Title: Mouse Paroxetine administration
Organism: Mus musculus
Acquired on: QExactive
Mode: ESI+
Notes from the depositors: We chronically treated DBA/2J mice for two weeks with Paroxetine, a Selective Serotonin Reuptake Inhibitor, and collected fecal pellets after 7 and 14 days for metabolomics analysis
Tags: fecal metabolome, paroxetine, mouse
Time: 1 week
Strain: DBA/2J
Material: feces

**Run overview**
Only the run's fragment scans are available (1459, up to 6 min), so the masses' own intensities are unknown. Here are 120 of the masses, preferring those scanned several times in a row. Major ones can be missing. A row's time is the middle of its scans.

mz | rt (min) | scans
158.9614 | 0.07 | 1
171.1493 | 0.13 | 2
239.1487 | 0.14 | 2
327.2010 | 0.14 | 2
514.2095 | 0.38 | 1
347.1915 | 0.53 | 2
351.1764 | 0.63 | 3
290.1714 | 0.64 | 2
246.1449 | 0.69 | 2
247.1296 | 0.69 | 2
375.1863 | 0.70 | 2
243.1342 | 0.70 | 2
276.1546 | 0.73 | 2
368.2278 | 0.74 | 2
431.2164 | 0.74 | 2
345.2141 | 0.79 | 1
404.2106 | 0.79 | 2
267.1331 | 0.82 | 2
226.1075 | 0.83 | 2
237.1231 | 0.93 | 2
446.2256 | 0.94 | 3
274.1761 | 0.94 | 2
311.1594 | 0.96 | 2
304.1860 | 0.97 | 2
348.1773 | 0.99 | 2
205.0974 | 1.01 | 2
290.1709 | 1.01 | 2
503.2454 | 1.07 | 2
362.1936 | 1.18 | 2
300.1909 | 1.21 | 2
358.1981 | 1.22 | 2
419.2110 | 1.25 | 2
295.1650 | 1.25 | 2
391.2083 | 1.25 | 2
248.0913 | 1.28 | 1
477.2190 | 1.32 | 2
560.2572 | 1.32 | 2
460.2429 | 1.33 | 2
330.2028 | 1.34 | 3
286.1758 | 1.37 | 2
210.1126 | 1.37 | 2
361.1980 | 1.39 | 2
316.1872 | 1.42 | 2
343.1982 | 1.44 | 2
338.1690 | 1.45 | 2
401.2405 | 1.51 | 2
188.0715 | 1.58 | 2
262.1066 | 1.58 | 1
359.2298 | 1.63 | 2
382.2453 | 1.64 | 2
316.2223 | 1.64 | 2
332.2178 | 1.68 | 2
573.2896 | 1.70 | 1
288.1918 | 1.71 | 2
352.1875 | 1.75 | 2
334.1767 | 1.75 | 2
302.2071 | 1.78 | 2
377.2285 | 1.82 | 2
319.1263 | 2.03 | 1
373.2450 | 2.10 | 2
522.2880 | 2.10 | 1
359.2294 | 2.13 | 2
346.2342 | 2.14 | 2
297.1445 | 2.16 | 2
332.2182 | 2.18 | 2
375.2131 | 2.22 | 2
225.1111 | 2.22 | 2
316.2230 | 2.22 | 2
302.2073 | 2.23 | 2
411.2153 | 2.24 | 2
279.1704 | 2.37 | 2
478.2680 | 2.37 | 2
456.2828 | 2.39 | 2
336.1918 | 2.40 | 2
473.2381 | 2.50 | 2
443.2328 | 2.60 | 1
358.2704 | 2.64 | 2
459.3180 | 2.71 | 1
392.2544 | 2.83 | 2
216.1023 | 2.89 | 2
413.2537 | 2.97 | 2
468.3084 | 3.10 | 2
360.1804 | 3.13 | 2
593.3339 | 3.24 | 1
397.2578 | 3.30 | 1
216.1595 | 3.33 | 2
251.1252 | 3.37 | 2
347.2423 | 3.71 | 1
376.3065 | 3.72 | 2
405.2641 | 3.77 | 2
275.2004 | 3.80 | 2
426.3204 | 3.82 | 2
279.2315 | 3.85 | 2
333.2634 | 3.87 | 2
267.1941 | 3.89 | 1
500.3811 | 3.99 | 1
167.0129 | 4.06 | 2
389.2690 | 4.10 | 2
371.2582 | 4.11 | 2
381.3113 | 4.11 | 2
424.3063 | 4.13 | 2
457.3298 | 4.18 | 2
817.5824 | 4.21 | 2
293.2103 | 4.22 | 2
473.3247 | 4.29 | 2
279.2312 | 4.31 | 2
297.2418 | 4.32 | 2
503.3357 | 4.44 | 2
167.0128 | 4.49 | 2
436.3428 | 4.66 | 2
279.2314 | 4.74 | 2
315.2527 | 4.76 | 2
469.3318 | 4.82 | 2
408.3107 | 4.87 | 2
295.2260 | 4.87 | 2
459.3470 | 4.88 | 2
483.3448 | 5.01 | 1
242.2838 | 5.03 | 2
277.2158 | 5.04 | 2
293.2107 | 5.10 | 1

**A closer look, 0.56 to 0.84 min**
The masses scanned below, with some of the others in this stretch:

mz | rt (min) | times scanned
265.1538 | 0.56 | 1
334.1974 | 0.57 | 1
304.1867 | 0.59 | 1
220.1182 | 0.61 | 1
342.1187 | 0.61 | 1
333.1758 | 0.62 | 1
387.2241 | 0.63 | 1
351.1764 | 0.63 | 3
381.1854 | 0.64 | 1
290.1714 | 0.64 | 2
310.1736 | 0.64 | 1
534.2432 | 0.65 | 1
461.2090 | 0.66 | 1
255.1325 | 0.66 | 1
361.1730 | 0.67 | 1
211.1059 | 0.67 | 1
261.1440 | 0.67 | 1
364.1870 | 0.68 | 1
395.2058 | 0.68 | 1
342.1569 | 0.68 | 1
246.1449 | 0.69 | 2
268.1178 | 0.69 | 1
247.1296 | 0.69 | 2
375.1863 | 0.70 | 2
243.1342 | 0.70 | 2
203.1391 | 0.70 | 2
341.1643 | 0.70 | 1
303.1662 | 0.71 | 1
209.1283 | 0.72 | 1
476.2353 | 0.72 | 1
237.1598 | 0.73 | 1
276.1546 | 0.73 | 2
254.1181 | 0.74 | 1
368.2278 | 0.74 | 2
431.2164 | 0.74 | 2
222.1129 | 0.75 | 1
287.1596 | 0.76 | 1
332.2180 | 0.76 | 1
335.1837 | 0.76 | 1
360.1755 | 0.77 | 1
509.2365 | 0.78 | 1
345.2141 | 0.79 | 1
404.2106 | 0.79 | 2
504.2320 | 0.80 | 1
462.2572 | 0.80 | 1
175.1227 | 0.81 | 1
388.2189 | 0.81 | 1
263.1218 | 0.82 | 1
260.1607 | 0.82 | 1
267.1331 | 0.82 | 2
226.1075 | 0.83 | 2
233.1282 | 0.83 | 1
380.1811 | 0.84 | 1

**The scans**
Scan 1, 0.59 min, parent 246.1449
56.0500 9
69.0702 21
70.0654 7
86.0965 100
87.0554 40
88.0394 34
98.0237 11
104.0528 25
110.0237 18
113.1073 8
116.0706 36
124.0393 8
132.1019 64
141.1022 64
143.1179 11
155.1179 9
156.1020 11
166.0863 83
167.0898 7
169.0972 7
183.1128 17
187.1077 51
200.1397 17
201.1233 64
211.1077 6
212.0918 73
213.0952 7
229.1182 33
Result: The ion is C10H20N3O4+. (p = 1.00). Class: Carboxylic acids and derivatives.
Fragment ions: 56.0500 = C3H6N+; 69.0702 = C5H9+; 70.0654 = C4H8N+; 86.0965 = C5H12N+; 87.0554 = C3H7N2O+; 88.0394 = C3H6NO2+; 98.0237 = C4H4NO2+; 110.0237 = C5H4NO2+; 113.1073 = C6H13N2+; 116.0706 = C5H10NO2+; 124.0393 = C6H6NO2+; 132.1019 = C6H14NO2+; 141.1022 = C7H13N2O+; 143.1179 = C7H15N2O+; 155.1179 = C8H15N2O+ (loss of C2H5NO3); 156.1020 = C8H14NO2+ (loss of C2H6N2O2); 166.0863 = C9H12NO2+; 169.0972 = C8H13N2O2+ (loss of C2H7NO2); 183.1128 = C9H15N2O2+ (loss of CH5NO2); 187.1077 = C8H15N2O3+ (loss of C2H5NO); 200.1397 = C9H18N3O2+ (loss of CH2O2); 201.1233 = C9H17N2O3+ (loss of CH3NO); 211.1077 = C10H15N2O3+ (loss of H2O + NH3); 229.1182 = C10H17N2O4+ (loss of NH3)

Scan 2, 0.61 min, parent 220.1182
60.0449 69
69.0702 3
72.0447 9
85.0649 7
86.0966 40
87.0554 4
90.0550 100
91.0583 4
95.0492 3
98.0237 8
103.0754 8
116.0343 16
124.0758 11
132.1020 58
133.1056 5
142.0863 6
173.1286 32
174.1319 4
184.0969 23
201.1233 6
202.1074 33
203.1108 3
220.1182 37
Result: [M+H]+ of C9H17NO5. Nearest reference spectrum pantothenic acid, CC(C)(CO)C(O)C(=O)NCCC(=O)O; the fit is partial, so an isomer is as likely. Compound class: Organic oxygen compounds / Organooxygen compounds.
Fragment ions: 69.0702 = C5H9+; 72.0447 = C3H6NO+; 85.0649 = C5H9O+; 86.0966 = C5H12N+; 90.0550 = C3H8NO2+; 95.0492 = C6H7O+; 98.0237 = C4H4NO2+; 103.0754 = C5H11O2+; 116.0343 = C4H6NO3+; 124.0758 = C7H10NO+; 142.0863 = C7H12NO2+ (loss of C2H6O3); 184.0969 = C9H14NO3+ (loss of 2 H2O); 202.1074 = C9H16NO4+ (loss of H2O); 220.1182 = C9H18NO5+ (precursor)

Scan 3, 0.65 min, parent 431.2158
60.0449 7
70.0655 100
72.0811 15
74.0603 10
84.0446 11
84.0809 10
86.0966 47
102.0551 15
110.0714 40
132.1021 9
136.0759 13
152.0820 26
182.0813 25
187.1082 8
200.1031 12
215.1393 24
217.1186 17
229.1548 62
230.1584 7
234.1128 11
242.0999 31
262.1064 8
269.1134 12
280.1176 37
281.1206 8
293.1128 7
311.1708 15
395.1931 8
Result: Fragments with one fitting formula: 136.0759 C8H10NO+, 102.0551 C4H8NO2+, 86.0966 C5H12N+, 84.0809 C5H10N+, 84.0446 C4H6NO+, 74.0603 C3H8NO+, 72.0811 C4H10N+, 70.0655 C4H8N+, 60.0449 C2H6NO+. Possible markers: 86.0966 (leucine or isoleucine immonium), 70.0655 (proline immonium).

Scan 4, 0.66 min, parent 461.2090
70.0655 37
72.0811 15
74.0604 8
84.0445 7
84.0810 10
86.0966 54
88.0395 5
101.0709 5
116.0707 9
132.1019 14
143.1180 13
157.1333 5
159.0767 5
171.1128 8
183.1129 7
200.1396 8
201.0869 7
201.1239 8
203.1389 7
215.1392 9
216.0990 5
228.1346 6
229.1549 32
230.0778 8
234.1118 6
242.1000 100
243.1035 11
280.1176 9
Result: Elutes with scan 2, and the two masses fit one molecule, C9H17NO5, as [M+H]+ there and [2M+Na]+ here. So this ion is probably C18H34N2NaO10+.
Fragment ions: 70.0655 = C4H8N+; 72.0811 = C4H10N+; 74.0604 = C3H8NO+; 84.0445 = C4H6NO+; 84.0810 = C5H10N+; 86.0966 = C5H12N+; 88.0395 = C3H6NO2+; 101.0709 = C4H9N2O+; 116.0707 = C5H10NO2+; 132.1019 = C6H14NO2+; 143.1180 = C7H15N2O+; 157.1333 = C8H17N2O+; 159.0767 = C6H11N2O3+; 171.1128 = C8H15N2O2+; 183.1129 = C9H15N2O2+; 201.0869 = C8H13N2O4+; 201.1239 = C9H17N2O3+; 203.1389 = C9H19N2O3+; 215.1392 = C10H19N2O3+; 229.1549 = C11H21N2O3+; 234.1118 = C13H16NO3+; 242.1000 = C9H17NNaO5+

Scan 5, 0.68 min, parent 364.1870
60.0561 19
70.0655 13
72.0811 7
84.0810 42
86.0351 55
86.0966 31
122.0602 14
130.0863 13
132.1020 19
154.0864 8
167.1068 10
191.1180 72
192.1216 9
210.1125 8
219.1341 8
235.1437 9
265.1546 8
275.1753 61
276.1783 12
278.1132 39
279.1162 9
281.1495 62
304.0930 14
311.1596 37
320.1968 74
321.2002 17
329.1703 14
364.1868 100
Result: Ion formula probably C18H26N3O5+. The call may need more than this one scan. (p = 0.66).
Possible structures for C18H25N3O5 [M+H]+ (probability): Libenzapril, NCCCCC(NC1CCc2ccccc2N(CC(=O)O)C1=O)C(=O)O: 0.12; something else: 0.88
Fragment ions: 70.0655 = C4H8N+; 72.0811 = C4H10N+; 84.0810 = C5H10N+; 86.0966 = C5H12N+; 122.0602 = C7H8NO+; 130.0863 = C6H12NO2+; 132.1020 = C6H14NO2+; 154.0864 = C8H12NO2+; 167.1068 = C10H15O2+; 191.1180 = C11H15N2O+; 210.1125 = C11H16NO3+; 219.1341 = C9H19N2O4+; 235.1437 = C13H19N2O2+; 265.1546 = C14H21N2O3+ (loss of C4H5NO2); 275.1753 = C16H23N2O2+ (loss of C2H3NO3); 278.1132 = C13H16N3O4+ (loss of C5H10O); 281.1495 = C14H21N2O4+ (loss of C4H5NO); 311.1596 = C15H23N2O5+ (loss of C3H3N); 320.1968 = C17H26N3O3+ (loss of CO2); 364.1868 = C18H26N3O5+ (precursor)

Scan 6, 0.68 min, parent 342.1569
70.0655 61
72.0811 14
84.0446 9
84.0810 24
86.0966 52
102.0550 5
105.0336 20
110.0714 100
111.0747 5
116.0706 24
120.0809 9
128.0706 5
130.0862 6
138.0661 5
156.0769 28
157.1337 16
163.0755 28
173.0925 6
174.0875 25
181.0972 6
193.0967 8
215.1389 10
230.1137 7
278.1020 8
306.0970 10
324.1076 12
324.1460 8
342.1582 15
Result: The ion is C17H20N5O3+. (p = 0.99).
Fragment ions: 70.0655 = C4H8N+; 72.0811 = C4H10N+; 84.0446 = C4H6NO+; 84.0810 = C5H10N+; 86.0966 = C5H12N+; 102.0550 = C4H8NO2+; 105.0336 = C7H5O+; 110.0714 = C5H8N3+; 116.0706 = C5H10NO2+; 120.0809 = C8H10N+; 128.0706 = C6H10NO2+; 130.0862 = C6H12NO2+; 138.0661 = C6H8N3O+; 156.0769 = C6H10N3O2+; 163.0755 = C10H11O2+; 173.0925 = C7H13N2O3+; 174.0875 = C6H12N3O3+; 181.0972 = C9H13N2O2+; 193.0967 = C10H13N2O2+; 324.1460 = C17H18N5O2+ (loss of H2O); 342.1582 = C17H20N5O3+ (precursor)

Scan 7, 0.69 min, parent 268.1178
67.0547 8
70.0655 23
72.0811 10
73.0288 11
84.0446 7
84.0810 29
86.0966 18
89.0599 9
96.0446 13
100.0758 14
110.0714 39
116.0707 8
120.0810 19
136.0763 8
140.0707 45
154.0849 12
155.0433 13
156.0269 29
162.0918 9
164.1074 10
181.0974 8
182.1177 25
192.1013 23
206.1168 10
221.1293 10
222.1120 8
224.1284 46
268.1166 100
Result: Neutral losses: CO2 to 224.1284, CH2O2 to 222.1120, C3H2O3 to 182.1177, C5H8O4 to 136.0763. Fragments with one fitting formula: 164.1074 C10H14NO+, 136.0763 C8H10NO+, 120.0810 C8H10N+, 116.0707 C5H10NO2+, 96.0446 C5H6NO+, 89.0599 C4H9O2+, 86.0966 C5H12N+, 84.0810 C5H10N+, 84.0446 C4H6NO+, 73.0288 C3H5O2+, 72.0811 C4H10N+, 70.0655 C4H8N+, 67.0547 C5H7+. Possible markers: 136.0763 (tyrosine immonium), 120.0810 (phenylalanine immonium), 89.0599 (polyethylene glycol unit).

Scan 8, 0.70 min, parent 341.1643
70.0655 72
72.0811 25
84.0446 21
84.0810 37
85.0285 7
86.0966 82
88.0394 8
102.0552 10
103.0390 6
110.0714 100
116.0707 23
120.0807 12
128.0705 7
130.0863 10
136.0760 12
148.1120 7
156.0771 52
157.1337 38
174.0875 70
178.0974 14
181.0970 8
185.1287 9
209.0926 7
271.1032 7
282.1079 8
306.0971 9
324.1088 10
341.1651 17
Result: Fragments with one fitting formula: 148.1120 C10H14N+, 136.0760 C8H10NO+, 120.0807 C8H10N+, 116.0707 C5H10NO2+, 103.0390 C4H7O3+, 102.0552 C4H8NO2+, 88.0394 C3H6NO2+, 86.0966 C5H12N+, 85.0285 C4H5O2+, 84.0810 C5H10N+, 84.0446 C4H6NO+, 72.0811 C4H10N+, 70.0655 C4H8N+. Possible markers: 86.0966 (leucine or isoleucine immonium), 84.0810 (lysine or pipecolate immonium), 84.0446 (glutamate or glutamine fragment). Tentative formulas, best first: C15H25N4O3S+ 0.14.

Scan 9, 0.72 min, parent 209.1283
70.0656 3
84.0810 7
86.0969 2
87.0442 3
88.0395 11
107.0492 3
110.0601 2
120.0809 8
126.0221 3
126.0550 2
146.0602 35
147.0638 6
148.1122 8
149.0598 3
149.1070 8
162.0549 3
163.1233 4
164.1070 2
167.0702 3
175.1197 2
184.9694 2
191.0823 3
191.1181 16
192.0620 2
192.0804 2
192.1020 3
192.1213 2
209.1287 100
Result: The ion is C11H17N2O2+. (p = 0.97).
Fragment ions: 70.0656 = C4H8N+; 84.0810 = C5H10N+; 86.0969 = C5H12N+; 87.0442 = C4H7O2+; 88.0395 = C3H6NO2+; 107.0492 = C7H7O+; 110.0601 = C6H8NO+ (loss of C5H9NO); 120.0809 = C8H10N+ (loss of C3H7NO2); 126.0550 = C6H8NO2+ (loss of C5H9N); 146.0602 = C9H8NO+; 148.1122 = C10H14N+ (loss of CH3NO2); 149.0598 = C9H9O2+ (loss of C2H8N2); 149.1070 = C9H13N2+ (loss of C2H4O2); 163.1233 = C10H15N2+ (loss of CH2O2); 164.1070 = C10H14NO+ (loss of CH3NO); 191.1181 = C11H15N2O+ (loss of H2O); 192.1020 = C11H14NO2+ (loss of NH3); 209.1287 = C11H17N2O2+ (precursor)

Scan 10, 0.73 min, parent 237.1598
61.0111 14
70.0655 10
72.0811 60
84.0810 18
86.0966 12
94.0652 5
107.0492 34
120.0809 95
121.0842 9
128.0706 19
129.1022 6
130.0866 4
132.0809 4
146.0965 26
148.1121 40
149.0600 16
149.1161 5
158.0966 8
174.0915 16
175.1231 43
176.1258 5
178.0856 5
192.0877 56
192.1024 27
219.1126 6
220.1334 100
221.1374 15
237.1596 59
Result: Tentatively N-(4-aminobutyl)-3-(4-hydroxyphenyl)propanimidic acid, NCCCCNC(=O)CCc1ccc(O)cc1 (C13H20N2O2, [M+H]+). (p = 0.59).
Possible structures for C13H20N2O2 [M+H]+ (probability): N-(4-aminobutyl)-3-(4-hydroxyphenyl)propanimidic acid, NCCCCNC(=O)CCc1ccc(O)cc1: 0.59; N-(4-aminobutyl)-3-(2-hydroxyphenyl)propanamide, NCCCCNC(=O)CCc1ccccc1O: 0.05; something else: 0.36
Fragment ions: 70.0655 = C4H8N+; 72.0811 = C4H10N+; 84.0810 = C5H10N+; 86.0966 = C5H12N+; 94.0652 = C6H8N+; 107.0492 = C7H7O+; 120.0809 = C8H10N+; 128.0706 = C6H10NO2+; 129.1022 = C6H13N2O+; 132.0809 = C9H10N+; 146.0965 = C10H12N+ (loss of C3H9NO2); 148.1121 = C10H14N+ (loss of C3H7NO2); 149.0600 = C9H9O2+ (loss of C4H12N2); 158.0966 = C11H12N+; 174.0915 = C11H12NO+; 175.1231 = C11H15N2+ (loss of C2H6O2); 178.0856 = C10H12NO2+ (loss of C3H9N); 192.1024 = C11H14NO2+ (loss of C2H7N); 220.1334 = C13H18NO2+ (loss of NH3); 237.1596 = C13H21N2O2+ (precursor)

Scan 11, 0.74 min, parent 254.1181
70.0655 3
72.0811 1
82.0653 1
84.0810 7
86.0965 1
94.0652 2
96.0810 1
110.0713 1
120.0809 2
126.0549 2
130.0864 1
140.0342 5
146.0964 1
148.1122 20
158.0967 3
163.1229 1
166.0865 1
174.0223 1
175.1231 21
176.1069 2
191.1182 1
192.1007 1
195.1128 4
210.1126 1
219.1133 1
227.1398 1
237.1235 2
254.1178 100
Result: Fragments with one fitting formula: 158.0967 C11H12N+, 148.1122 C10H14N+, 120.0809 C8H10N+, 94.0652 C6H8N+, 86.0965 C5H12N+, 84.0810 C5H10N+, 82.0653 C5H8N+, 70.0655 C4H8N+. Possible markers: 84.0810 (lysine or pipecolate immonium).

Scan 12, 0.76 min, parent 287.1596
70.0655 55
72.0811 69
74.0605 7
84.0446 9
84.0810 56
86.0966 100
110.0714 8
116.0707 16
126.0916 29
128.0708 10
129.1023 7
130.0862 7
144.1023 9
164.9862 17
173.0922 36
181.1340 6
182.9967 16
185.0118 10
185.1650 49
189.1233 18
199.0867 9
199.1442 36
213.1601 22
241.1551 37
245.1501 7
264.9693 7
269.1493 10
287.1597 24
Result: Likely formula C13H22N2O5 ([M+H]+, ion C13H23N2O5+). (p = 0.82). Class: Carboxylic acids and derivatives.
Fragment ions: 70.0655 = C4H8N+; 72.0811 = C4H10N+; 74.0605 = C3H8NO+; 84.0446 = C4H6NO+; 84.0810 = C5H10N+; 86.0966 = C5H12N+; 116.0707 = C5H10NO2+; 126.0916 = C7H12NO+; 128.0708 = C6H10NO2+; 129.1023 = C6H13N2O+; 130.0862 = C6H12NO2+; 144.1023 = C7H14NO2+; 173.0922 = C7H13N2O3+; 181.1340 = C10H17N2O+; 185.1650 = C10H21N2O+; 189.1233 = C8H17N2O3+ (loss of C5H6O2); 199.0867 = C12H11N2O+; 199.1442 = C10H19N2O2+ (loss of C3H4O3); 213.1601 = C11H21N2O2+ (loss of C2H2O3); 241.1551 = C12H21N2O3+ (loss of CH2O2); 245.1501 = C11H21N2O4+ (loss of C2H2O); 269.1493 = C13H21N2O4+ (loss of H2O); 287.1597 = C13H23N2O5+ (precursor)

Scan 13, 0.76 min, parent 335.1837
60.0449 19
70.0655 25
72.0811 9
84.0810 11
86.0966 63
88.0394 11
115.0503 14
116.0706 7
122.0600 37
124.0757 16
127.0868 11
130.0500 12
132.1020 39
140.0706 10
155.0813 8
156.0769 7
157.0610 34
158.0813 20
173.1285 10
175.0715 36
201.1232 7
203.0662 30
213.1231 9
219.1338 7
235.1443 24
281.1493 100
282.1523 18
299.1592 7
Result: Ion formula probably C14H27N2O7+. (p = 0.72).
Fragment ions: 60.0449 = C2H6NO+; 70.0655 = C4H8N+; 72.0811 = C4H10N+; 84.0810 = C5H10N+; 86.0966 = C5H12N+; 88.0394 = C3H6NO2+; 115.0503 = C4H7N2O2+; 116.0706 = C5H10NO2+; 122.0600 = C7H8NO+; 124.0757 = C7H10NO+; 127.0868 = C6H11N2O+; 130.0500 = C5H8NO3+; 132.1020 = C6H14NO2+; 140.0706 = C7H10NO2+; 155.0813 = C7H11N2O2+; 157.0610 = C6H9N2O3+; 158.0813 = C7H12NO3+; 173.1285 = C8H17N2O2+; 175.0715 = C6H11N2O4+; 201.1232 = C9H17N2O3+; 203.0662 = C7H11N2O5+; 213.1231 = C10H17N2O3+; 219.1338 = C9H19N2O4+; 235.1443 = C13H19N2O2+; 281.1493 = C14H21N2O4+ (loss of 3 H2O); 299.1592 = C14H23N2O5+ (loss of 2 H2O)

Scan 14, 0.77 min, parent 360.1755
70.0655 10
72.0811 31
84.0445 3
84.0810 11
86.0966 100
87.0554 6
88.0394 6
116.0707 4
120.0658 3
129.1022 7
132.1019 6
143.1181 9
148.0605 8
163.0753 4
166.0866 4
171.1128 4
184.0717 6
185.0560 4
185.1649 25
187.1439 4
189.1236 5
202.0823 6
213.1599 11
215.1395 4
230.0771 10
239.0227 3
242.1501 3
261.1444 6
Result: Ion formula probably C15H26N3O7+. (p = 0.50).
Fragment ions: 70.0655 = C4H8N+; 72.0811 = C4H10N+; 84.0810 = C5H10N+; 86.0966 = C5H12N+; 87.0554 = C3H7N2O+; 88.0394 = C3H6NO2+; 116.0707 = C5H10NO2+; 129.1022 = C6H13N2O+; 132.1019 = C6H14NO2+; 143.1181 = C7H15N2O+; 148.0605 = C5H10NO4+; 171.1128 = C8H15N2O2+; 184.0717 = C7H10N3O3+; 185.0560 = C7H9N2O4+; 185.1649 = C10H21N2O+; 187.1439 = C9H19N2O2+; 189.1236 = C8H17N2O3+; 202.0823 = C7H12N3O4+; 213.1599 = C11H21N2O2+; 230.0771 = C8H12N3O5+; 261.1444 = C11H21N2O5+ (loss of C4H5NO2)

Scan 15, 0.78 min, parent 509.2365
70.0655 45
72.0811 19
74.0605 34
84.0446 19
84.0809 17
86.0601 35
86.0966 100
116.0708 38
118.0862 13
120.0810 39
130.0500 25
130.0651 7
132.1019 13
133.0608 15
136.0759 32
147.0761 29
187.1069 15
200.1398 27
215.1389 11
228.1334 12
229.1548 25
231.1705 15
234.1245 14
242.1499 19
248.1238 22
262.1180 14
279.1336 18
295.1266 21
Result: Fragments with one fitting formula: 147.0761 C5H11N2O3+, 130.0651 C9H8N+, 130.0500 C5H8NO3+, 120.0810 C8H10N+, 118.0862 C5H12NO2+, 116.0708 C5H10NO2+, 86.0966 C5H12N+, 86.0601 C4H8NO+, 84.0809 C5H10N+, 84.0446 C4H6NO+, 74.0605 C3H8NO+, 72.0811 C4H10N+, 70.0655 C4H8N+. Possible markers: 120.0810 (phenylalanine immonium), 86.0966 (leucine or isoleucine immonium), 84.0809 (lysine or pipecolate immonium).

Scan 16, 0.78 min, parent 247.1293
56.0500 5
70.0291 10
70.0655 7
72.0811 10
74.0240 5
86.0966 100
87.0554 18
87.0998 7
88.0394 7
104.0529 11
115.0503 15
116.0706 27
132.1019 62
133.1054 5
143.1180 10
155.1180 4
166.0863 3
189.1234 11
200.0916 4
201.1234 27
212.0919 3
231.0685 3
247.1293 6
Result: Likely formula C10H18N2O5 ([M+H]+, ion C10H19N2O5+). (p = 0.95).
Fragment ions: 56.0500 = C3H6N+; 70.0291 = C3H4NO+; 70.0655 = C4H8N+; 72.0811 = C4H10N+; 74.0240 = C2H4NO2+; 86.0966 = C5H12N+; 87.0554 = C3H7N2O+; 88.0394 = C3H6NO2+; 115.0503 = C4H7N2O2+; 116.0706 = C5H10NO2+; 132.1019 = C6H14NO2+; 143.1180 = C7H15N2O+; 189.1234 = C8H17N2O3+ (loss of C2H2O2); 200.0916 = C9H14NO4+ (loss of CH5NO); 201.1234 = C9H17N2O3+ (loss of CH2O2); 247.1293 = C10H19N2O5+ (precursor)

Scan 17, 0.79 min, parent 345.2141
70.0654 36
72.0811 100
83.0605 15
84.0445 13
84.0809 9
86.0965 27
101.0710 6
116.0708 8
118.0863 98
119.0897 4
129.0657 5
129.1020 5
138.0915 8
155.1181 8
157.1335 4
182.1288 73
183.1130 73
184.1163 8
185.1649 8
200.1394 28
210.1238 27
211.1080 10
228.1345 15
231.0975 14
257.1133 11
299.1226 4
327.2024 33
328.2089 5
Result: [M+H]+ of C15H28N4O5; a weak lead is Gln-Val-Val, CC(C)C(NC(=O)C(NC(=O)C(N)CCC(N)=O)C(C)C)C(=O)O or something close to it. (p = 0.51).
Possible structures for C15H28N4O5 [M+H]+ (probability): Gln-Val-Val, CC(C)C(NC(=O)C(NC(=O)C(N)CCC(N)=O)C(C)C)C(=O)O: 0.39; something else: 0.61
Fragment ions: 70.0654 = C4H8N+; 72.0811 = C4H10N+; 83.0605 = C4H7N2+; 84.0445 = C4H6NO+; 84.0809 = C5H10N+; 86.0965 = C5H12N+; 101.0710 = C4H9N2O+; 116.0708 = C5H10NO2+; 118.0863 = C5H12NO2+; 129.0657 = C5H9N2O2+; 129.1020 = C6H13N2O+; 138.0915 = C8H12NO+; 155.1181 = C8H15N2O+; 157.1335 = C8H17N2O+; 182.1288 = C9H16N3O+; 183.1130 = C9H15N2O2+; 185.1649 = C10H21N2O+; 200.1394 = C9H18N3O2+; 210.1238 = C10H16N3O2+; 211.1080 = C10H15N2O3+; 228.1345 = C10H18N3O3+; 231.0975 = C9H15N2O5+; 257.1133 = C11H17N2O5+ (loss of C4H12N2); 327.2024 = C15H27N4O4+ (loss of H2O)

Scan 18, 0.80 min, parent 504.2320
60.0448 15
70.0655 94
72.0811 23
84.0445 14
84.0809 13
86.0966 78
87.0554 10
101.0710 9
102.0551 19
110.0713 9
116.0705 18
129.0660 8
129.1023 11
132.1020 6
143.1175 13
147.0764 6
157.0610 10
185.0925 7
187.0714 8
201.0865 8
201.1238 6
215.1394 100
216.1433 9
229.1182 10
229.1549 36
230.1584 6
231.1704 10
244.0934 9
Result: Ion formula probably C20H34N5O10+. This scan alone may not settle the call. (p = 0.63).
Fragment ions: 60.0448 = C2H6NO+; 70.0655 = C4H8N+; 72.0811 = C4H10N+; 84.0445 = C4H6NO+; 84.0809 = C5H10N+; 86.0966 = C5H12N+; 87.0554 = C3H7N2O+; 101.0710 = C4H9N2O+; 102.0551 = C4H8NO2+; 110.0713 = C5H8N3+; 116.0705 = C5H10NO2+; 129.0660 = C5H9N2O2+; 129.1023 = C6H13N2O+; 132.1020 = C6H14NO2+; 143.1175 = C7H15N2O+; 147.0764 = C5H11N2O3+; 157.0610 = C6H9N2O3+; 185.0925 = C8H13N2O3+; 187.0714 = C7H11N2O4+; 201.0865 = C8H13N2O4+; 201.1238 = C9H17N2O3+; 215.1394 = C10H19N2O3+; 229.1182 = C10H17N2O4+; 229.1549 = C11H21N2O3+; 231.1704 = C11H23N2O3+; 244.0934 = C9H14N3O5+

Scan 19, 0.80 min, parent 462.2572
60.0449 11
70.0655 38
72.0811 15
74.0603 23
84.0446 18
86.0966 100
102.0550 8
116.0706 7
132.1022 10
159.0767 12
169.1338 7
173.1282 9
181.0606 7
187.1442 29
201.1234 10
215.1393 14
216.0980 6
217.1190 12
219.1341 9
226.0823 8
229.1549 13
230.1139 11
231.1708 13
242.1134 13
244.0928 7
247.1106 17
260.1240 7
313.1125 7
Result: Ion formula probably C22H37N3NaO6+. This ion alone may not settle the call. (p = 0.70).
Fragment ions: 60.0449 = C2H6NO+; 70.0655 = C4H8N+; 72.0811 = C4H10N+; 74.0603 = C3H8NO+; 84.0446 = C4H6NO+; 86.0966 = C5H12N+; 102.0550 = C4H8NO2+; 116.0706 = C5H10NO2+; 132.1022 = C6H14NO2+; 159.0767 = C6H11N2O3+; 169.1338 = C9H17N2O+; 173.1282 = C8H17N2O2+; 181.0606 = C8H9N2O3+; 187.1442 = C9H19N2O2+; 201.1234 = C9H17N2O3+; 215.1393 = C10H19N2O3+; 216.0980 = C8H14N3O4+; 219.1341 = C9H19N2O4+; 226.0823 = C9H12N3O4+; 229.1549 = C11H21N2O3+; 242.1134 = C10H16N3O4+; 244.0928 = C9H14N3O5+; 260.1240 = C10H18N3O5+

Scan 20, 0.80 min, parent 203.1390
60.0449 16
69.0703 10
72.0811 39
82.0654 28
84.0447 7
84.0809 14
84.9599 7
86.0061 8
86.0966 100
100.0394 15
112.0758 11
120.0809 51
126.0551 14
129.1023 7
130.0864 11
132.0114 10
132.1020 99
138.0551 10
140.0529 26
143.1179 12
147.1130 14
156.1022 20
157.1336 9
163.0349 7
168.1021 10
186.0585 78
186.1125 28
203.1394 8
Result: Likely formula C9H18N2O3 ([M+H]+, ion C9H19N2O3+). (p = 0.71). Class: Carboxylic acids and derivatives.
Possible structures for C9H18N2O3 [M+H]+ (probability): 2-(3-aminopropanoylamino)-3-methylpentanoic acid, CCC(C)C(NC(=O)CCN)C(=O)O: 0.10; something else: 0.90
Fragment ions: 60.0449 = C2H6NO+; 69.0703 = C5H9+; 72.0811 = C4H10N+; 82.0654 = C5H8N+; 84.0447 = C4H6NO+; 84.0809 = C5H10N+; 86.0966 = C5H12N+; 100.0394 = C4H6NO2+; 112.0758 = C6H10NO+ (loss of C3H9NO2); 120.0809 = C8H10N+; 126.0551 = C6H8NO2+; 129.1023 = C6H13N2O+ (loss of C3H6O2); 130.0864 = C6H12NO2+ (loss of C3H7NO); 132.1020 = C6H14NO2+ (loss of C3H5NO); 143.1179 = C7H15N2O+ (loss of C2H4O2); 147.1130 = C6H15N2O2+ (loss of C3H4O); 156.1022 = C8H14NO2+ (loss of CH5NO); 157.1336 = C8H17N2O+ (loss of CH2O2); 168.1021 = C9H14NO2+ (loss of H2O + NH3); 186.1125 = C9H16NO3+ (loss of NH3); 203.1394 = C9H19N2O3+ (precursor)

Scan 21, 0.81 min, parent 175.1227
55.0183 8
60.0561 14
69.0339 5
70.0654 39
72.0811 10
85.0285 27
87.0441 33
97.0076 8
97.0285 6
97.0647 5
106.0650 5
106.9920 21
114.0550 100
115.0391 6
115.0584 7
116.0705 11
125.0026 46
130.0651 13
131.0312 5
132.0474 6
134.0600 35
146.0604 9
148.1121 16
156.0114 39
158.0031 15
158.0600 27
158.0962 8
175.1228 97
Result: Ion formula probably C11H15N2+.

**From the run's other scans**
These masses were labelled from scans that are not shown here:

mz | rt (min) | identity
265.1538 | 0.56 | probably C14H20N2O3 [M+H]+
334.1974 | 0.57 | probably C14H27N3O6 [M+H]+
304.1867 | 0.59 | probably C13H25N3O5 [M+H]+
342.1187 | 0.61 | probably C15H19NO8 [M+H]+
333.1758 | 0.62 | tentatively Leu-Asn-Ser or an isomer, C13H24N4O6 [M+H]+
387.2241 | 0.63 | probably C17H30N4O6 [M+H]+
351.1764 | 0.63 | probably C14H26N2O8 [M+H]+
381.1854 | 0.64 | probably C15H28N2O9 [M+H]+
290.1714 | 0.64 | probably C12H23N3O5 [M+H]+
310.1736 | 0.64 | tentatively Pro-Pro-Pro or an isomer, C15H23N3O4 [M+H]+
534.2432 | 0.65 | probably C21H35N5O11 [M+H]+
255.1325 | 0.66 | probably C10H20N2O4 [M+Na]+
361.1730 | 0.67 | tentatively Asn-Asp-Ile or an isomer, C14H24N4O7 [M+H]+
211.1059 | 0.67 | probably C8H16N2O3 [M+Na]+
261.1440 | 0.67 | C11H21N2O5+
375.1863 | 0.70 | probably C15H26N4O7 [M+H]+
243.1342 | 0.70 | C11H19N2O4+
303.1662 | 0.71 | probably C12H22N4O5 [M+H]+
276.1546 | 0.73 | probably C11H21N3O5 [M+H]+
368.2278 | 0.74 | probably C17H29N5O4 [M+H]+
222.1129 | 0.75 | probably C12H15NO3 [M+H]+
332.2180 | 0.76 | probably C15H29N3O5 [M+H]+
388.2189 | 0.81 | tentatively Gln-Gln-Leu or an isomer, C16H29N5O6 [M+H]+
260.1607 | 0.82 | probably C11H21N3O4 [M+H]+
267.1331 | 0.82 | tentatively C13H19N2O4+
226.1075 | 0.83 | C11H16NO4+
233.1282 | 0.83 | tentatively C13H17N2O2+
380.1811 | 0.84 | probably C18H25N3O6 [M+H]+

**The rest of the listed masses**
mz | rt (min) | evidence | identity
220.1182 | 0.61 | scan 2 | tentatively pantothenic acid or an isomer, C9H17NO5 [M+H]+
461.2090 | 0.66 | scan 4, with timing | probably [2M+Na]+ of the molecule that gives 220.1182 (tentatively pantothenic acid or an isomer)
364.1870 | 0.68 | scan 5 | tentatively C18H26N3O5+
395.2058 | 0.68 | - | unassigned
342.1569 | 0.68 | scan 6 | C17H20N5O3+
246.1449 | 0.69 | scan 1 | C10H20N3O4+
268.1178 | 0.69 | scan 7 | unassigned
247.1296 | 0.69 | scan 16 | probably C10H18N2O5 [M+H]+
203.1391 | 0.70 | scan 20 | probably C9H18N2O3 [M+H]+
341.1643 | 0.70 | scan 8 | unassigned
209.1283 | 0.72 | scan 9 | C11H17N2O2+
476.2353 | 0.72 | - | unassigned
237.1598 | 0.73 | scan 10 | tentatively N-(4-aminobutyl)-3-(4-hydroxyphenyl)propanimidic acid, C13H20N2O2 [M+H]+
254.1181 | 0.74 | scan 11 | unassigned
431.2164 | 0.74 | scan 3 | unassigned
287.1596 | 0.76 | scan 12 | probably C13H22N2O5 [M+H]+
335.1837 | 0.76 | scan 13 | tentatively C14H27N2O7+
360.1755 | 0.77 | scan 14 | tentatively C15H26N3O7+
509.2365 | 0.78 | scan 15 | unassigned
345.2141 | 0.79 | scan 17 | tentatively Gln-Val-Val or an isomer, C15H28N4O5 [M+H]+
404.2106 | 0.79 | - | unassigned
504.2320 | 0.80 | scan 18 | tentatively C20H34N5O10+
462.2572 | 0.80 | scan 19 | tentatively C22H37N3NaO6+
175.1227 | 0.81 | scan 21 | tentatively C11H15N2+
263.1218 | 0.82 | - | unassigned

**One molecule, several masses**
- At 0.61 min, 2 masses probably come from one molecule, tentatively pantothenic acid or an isomer (C9H17NO5): 220.1182 [M+H]+ and 461.2090 [2M+Na]+.